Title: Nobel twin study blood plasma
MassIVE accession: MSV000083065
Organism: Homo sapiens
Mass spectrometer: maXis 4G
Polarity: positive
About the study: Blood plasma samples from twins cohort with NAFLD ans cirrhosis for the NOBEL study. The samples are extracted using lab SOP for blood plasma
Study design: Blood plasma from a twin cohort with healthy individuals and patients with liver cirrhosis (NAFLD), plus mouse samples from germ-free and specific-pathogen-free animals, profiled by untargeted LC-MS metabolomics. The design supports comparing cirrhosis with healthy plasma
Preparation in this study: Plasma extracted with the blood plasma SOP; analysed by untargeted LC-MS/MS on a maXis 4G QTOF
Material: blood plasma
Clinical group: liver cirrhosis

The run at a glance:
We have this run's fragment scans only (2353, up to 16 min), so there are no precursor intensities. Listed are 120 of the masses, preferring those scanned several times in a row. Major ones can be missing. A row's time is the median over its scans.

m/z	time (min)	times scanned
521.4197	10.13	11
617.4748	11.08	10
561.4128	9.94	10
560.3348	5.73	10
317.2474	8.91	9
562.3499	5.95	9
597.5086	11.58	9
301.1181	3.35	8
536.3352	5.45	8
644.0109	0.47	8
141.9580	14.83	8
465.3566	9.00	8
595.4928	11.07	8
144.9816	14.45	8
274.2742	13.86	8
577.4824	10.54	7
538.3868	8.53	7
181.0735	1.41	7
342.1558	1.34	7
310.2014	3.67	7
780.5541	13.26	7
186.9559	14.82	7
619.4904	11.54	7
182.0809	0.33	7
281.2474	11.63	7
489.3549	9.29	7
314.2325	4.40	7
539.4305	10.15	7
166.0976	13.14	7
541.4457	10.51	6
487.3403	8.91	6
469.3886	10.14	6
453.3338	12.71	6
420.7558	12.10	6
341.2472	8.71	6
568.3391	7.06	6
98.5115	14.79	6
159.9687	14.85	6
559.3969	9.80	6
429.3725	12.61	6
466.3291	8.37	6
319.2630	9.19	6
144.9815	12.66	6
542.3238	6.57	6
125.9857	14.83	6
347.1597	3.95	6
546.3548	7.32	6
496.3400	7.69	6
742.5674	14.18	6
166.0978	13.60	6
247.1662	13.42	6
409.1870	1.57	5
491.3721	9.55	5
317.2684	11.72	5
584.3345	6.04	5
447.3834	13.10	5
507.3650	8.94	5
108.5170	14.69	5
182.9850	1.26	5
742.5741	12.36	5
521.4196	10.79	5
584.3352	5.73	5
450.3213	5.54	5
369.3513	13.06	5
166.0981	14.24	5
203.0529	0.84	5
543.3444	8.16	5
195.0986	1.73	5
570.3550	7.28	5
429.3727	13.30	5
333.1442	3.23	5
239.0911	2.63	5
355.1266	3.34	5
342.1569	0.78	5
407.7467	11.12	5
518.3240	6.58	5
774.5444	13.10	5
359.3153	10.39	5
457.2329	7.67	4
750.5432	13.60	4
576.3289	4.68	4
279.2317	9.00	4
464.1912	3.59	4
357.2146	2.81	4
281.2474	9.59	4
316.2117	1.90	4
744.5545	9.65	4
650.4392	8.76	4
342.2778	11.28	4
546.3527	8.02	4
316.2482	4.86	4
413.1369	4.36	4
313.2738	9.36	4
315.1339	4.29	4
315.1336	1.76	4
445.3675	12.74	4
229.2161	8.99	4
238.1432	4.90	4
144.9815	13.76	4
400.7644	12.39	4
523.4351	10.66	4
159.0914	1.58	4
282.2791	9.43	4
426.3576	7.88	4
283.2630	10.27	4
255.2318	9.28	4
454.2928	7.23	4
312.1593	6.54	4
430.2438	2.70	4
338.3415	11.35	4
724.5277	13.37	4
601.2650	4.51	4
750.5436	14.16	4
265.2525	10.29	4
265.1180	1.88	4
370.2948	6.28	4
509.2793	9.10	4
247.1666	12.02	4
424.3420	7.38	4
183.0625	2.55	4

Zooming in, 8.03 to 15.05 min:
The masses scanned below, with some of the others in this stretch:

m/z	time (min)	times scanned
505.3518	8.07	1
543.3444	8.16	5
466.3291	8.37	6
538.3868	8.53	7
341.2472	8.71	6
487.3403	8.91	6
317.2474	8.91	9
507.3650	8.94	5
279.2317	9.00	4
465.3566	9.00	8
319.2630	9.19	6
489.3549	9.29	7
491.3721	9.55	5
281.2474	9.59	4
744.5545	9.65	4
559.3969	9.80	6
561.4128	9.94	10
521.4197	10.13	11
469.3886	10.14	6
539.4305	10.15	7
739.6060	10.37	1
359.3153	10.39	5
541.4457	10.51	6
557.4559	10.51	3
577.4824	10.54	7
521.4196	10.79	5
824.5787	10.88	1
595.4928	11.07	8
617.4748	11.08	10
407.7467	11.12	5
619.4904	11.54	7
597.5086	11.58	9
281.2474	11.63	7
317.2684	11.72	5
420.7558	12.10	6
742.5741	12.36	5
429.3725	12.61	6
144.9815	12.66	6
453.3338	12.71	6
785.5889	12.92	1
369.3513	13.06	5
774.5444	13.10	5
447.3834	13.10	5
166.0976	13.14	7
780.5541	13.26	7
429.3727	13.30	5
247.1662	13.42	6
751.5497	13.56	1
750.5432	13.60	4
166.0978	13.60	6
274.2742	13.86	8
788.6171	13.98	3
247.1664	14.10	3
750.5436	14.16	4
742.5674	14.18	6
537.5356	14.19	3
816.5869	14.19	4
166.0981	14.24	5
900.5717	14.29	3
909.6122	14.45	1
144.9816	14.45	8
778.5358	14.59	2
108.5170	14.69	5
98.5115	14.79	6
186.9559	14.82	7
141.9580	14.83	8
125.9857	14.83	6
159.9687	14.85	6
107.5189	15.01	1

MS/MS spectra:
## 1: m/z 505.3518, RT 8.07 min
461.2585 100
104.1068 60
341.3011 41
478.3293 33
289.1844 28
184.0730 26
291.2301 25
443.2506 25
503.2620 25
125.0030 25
Best ion formula, uncertain: C30H49O6+. Some main peaks are unassigned, so the spectrum may be mixed.

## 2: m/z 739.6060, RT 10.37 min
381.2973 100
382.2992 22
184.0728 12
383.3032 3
Composition C42H84NaO8+; not identified further. (p = 0.96)

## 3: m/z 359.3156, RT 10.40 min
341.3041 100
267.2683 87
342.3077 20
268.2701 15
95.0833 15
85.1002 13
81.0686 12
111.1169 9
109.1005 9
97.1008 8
Probably MG 18:0, C21H42O4, as [M+H]+.

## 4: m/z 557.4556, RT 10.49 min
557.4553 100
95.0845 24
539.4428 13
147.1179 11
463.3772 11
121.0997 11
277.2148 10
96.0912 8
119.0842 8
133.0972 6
Composition C36H61O4+; not identified further.

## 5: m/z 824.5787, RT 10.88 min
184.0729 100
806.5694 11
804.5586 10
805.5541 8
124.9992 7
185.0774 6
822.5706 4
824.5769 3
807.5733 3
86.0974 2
Composition C46H83NO9P+; not identified further. Another ion of the same compound would help confirm this. (p = 0.92).
Fragment ions: 124.9992 C2H6O4P+; 184.0729 C5H15NO4P+; 806.5694 C46H81NO8P+ loss of H2O; 824.5769 C46H83NO9P+ precursor

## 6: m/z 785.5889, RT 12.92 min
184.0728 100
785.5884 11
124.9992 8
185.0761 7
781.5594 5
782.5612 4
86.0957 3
Probably PC 36:3, C44H82NO8P, as [M+H]+. The selected precursor is its M+1 isotope peak. (p = 0.87)

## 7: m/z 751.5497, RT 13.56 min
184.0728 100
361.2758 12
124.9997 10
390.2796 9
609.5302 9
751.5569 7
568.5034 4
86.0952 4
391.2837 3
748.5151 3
[M+H]+ of C40H80NO7PS; a weak lead is palmitoyl monothiophosphatidylcholine, CCCCCCCCCCCCCCCC(=O)OCC(COP(=O)([O-])OCC[N+](C)(C)C)SC(=O)CCCCCCCCCCCCCCC or something close to it. The selected precursor is its M+1 isotope peak. (p = 0.64)

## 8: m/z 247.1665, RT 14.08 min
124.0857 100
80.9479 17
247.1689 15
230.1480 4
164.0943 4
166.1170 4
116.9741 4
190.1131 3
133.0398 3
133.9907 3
Best ion formula, uncertain: C12H19N6+. This scan alone may not settle the call. (p = 0.90).
Fragment ions: 124.0857 C6H10N3+ loss of C6H9N3

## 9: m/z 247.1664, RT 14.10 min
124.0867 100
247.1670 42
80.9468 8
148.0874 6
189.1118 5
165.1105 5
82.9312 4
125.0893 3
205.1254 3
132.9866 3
Composition C12H19N6+; not identified further. This scan alone may not settle the call. (p = 0.97).
Fragment ions: 124.0867 C6H10N3+ loss of C6H9N3; 189.1118 C10H13N4+ loss of C2H6N2; 247.1670 C12H19N6+ precursor

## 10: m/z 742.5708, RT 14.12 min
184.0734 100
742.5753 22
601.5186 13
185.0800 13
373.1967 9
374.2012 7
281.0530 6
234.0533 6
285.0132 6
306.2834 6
Best ion formula, uncertain: C40H82NNaO7P+. (p = 0.58).
Fragment ions: 185.0800 C9H13O4+; 601.5186 C39H69O4+; 742.5753 C40H82NNaO7P+ precursor

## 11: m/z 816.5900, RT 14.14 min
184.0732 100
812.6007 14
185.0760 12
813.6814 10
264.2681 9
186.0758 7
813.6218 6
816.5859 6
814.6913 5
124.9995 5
Probably PC O-40:8, C48H82NO7P, as [M+H]+. (p = 0.75).
Fragment ions: 124.9995 C2H6O4P+; 184.0732 C5H15NO4P+; 264.2681 C18H34N+; 816.5859 C48H83NO7P+ precursor

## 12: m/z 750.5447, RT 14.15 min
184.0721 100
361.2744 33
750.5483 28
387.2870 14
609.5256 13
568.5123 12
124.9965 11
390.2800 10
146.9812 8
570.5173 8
Composition C43H77NO7P+; not identified further. (p = 0.93). Class: Glycerophospholipids. This scan alone may not settle the call.
Fragment ions: 184.0721 C5H15NO4P+; 361.2744 C26H35N+•; 387.2870 C25H39O3+; 750.5483 C43H77NO7P+ precursor

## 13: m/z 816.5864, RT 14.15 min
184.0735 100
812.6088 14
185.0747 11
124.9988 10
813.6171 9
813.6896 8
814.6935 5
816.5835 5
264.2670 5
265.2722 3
A weak lead: PC O-40:8, C48H82NO7P, [M+H]+. This scan alone may not settle the call. (p = 0.69).
Fragment ions: 124.9988 C2H6O4P+; 184.0735 C5H15NO4P+; 264.2670 C18H34N+; 816.5835 C48H83NO7P+ precursor

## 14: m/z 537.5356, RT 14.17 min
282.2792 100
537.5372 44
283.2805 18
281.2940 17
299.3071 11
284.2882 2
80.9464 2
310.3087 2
Best ion formula, uncertain: C34H69N2O2+. This scan alone may not settle the call.

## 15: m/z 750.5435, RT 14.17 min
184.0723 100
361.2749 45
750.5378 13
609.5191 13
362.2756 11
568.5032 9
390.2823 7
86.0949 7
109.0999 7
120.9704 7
Best ion formula, uncertain: C43H77NO7P+. (p = 0.75). Class: Glycerophospholipids.
Fragment ions: 109.0999 C8H13+; 184.0723 C5H15NO4P+; 361.2749 C26H35N+•; 750.5378 C43H77NO7P+ precursor

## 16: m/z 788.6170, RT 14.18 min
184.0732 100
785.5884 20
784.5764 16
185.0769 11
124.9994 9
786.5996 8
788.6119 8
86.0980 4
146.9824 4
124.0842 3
Ion C44H87NO8P+, likely [M+H]+ of C44H86NO8P; structure open. (p = 0.93). Class: Glycerophospholipids.
Fragment ions: 124.9994 C2H6O4P+; 184.0732 C5H15NO4P+; 788.6119 C44H87NO8P+ precursor

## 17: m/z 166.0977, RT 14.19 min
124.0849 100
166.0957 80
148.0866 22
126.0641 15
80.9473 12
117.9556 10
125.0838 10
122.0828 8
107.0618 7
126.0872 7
Composition C8H12N3O+; not identified further. This scan alone may not settle the call.

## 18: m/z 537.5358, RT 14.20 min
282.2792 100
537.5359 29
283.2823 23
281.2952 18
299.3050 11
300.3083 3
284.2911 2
Composition C34H69N2O2+; not identified further.

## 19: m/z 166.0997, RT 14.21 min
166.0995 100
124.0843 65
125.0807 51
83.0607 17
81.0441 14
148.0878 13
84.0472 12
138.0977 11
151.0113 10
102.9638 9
Best ion formula, uncertain: C6H17NO2P+. Possibly formed in the source.

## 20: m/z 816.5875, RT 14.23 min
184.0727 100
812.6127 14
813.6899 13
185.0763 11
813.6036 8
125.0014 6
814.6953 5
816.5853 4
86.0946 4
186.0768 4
A weak lead: PC O-40:8, C48H82NO7P, [M+H]+. This scan alone may not settle the call. (p = 0.69).
Fragment ions: 184.0727 C5H15NO4P+; 816.5853 C48H83NO7P+ precursor

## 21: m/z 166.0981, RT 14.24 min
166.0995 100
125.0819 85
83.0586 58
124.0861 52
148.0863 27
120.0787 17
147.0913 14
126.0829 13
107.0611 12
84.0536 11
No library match. No confident formula. Precursor loses H2O to 148.0863, C2H2O to 124.0861. Low-mass fragments fit 148.0863 C8H10N3+, 124.0861 C6H10N3+.

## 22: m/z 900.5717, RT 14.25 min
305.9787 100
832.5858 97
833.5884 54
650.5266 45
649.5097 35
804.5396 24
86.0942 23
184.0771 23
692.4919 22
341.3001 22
Best ion formula, uncertain: C49H84NNaO10P+. Another ion of the same compound would help confirm this. (p = 0.62).
Fragment ions: 833.5884 C48H84NO8P+•

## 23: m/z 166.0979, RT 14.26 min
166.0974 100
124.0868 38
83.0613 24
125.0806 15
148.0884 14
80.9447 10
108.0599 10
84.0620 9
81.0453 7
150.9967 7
Best ion formula, uncertain: C8H12N3O+. This scan alone may not settle the call.

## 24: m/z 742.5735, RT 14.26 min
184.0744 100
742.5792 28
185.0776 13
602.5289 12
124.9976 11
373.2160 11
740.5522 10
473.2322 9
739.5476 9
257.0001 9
Probably PC O-34:3, C42H80NO7P, as [M+H]+. (p = 0.88)

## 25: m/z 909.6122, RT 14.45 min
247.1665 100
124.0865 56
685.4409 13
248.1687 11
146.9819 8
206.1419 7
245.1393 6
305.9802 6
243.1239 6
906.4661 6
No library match. No confident formula. Low-mass fragments fit 124.0865 C6H10N3+.

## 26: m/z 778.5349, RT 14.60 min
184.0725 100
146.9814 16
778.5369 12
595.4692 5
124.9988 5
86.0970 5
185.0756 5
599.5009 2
Composition C42H78NNaO8P+; not identified further. (p = 0.97). Class: Glycerophospholipids. Another ion of the same compound would help confirm this.
Fragment ions: 86.0970 C5H12N+; 146.9814 C2H5NaO4P+; 778.5369 C42H78NNaO8P+ precursor

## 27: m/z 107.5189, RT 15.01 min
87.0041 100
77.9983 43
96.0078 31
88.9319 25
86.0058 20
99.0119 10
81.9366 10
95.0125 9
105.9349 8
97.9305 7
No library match. No confident formula.

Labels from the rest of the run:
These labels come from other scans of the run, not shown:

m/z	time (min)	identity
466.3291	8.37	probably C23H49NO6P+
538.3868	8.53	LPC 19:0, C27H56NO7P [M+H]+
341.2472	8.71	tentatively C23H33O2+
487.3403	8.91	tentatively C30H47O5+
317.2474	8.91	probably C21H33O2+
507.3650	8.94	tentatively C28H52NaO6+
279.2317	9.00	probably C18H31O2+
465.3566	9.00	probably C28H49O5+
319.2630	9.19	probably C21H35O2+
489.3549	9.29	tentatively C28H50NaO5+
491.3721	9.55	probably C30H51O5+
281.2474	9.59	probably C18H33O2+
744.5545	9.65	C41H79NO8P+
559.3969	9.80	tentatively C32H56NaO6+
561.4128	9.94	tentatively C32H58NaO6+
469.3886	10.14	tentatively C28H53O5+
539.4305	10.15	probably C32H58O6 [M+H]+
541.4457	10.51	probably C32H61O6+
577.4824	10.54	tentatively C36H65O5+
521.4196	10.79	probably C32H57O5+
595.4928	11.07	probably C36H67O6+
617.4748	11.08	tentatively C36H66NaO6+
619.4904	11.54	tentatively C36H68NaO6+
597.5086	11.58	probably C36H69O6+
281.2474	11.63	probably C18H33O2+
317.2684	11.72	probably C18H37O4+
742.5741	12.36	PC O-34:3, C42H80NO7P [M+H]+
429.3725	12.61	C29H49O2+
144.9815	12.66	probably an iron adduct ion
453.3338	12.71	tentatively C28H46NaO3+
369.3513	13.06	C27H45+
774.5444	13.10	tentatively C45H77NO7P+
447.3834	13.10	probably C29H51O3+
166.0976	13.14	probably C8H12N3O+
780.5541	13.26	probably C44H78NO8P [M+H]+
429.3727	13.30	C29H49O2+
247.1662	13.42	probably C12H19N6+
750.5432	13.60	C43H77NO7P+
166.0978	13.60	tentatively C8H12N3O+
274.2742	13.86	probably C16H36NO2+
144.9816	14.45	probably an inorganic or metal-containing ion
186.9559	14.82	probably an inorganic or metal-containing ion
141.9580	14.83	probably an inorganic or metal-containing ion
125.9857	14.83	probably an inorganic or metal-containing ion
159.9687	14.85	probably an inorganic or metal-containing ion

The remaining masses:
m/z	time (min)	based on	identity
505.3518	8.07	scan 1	tentatively C30H49O6+ (the spectrum may be mixed)
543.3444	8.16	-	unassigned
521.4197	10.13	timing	probably [M+H-H2O]+ of the molecule that gives 539.4305 (C32H58O6)
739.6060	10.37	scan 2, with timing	probably [2M+Na]+ of the molecule that gives 359.3153 (likely MG 18:0)
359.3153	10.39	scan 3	likely MG 18:0, C21H42O4 [M+H]+
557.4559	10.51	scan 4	probably C36H61O4+
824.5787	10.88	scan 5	probably C46H83NO9P+
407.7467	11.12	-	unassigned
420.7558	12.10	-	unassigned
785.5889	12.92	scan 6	perhaps an isotope peak of C44H83NO8P+
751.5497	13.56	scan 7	perhaps an isotope peak of C40H81NO7PS+
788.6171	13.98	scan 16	probably C44H86NO8P [M+H]+
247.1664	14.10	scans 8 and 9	tentatively C12H19N6+
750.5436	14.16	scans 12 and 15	probably C43H77NO7P+
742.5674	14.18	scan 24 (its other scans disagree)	likely PC O-34:3, C42H80NO7P [M+H]+
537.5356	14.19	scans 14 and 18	tentatively C34H69N2O2+
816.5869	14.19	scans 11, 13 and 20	likely PC O-40:8, C48H82NO7P [M+H]+
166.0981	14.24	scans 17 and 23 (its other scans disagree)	probably C8H12N3O+
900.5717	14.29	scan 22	tentatively C49H84NNaO10P+
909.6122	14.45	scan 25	unassigned
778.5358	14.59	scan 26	probably C42H78NNaO8P+
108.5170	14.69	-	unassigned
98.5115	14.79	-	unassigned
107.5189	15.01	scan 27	unassigned

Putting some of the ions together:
- At 10.15 min, 2 masses probably come from one molecule, C32H58O6: 539.4305 [M+H]+ and 521.4197 [M+H-H2O]+.
- At 10.39 min, 2 masses probably come from one molecule, likely MG 18:0 (C21H42O4): 359.3153 [M+H]+ and 739.6060 [2M+Na]+.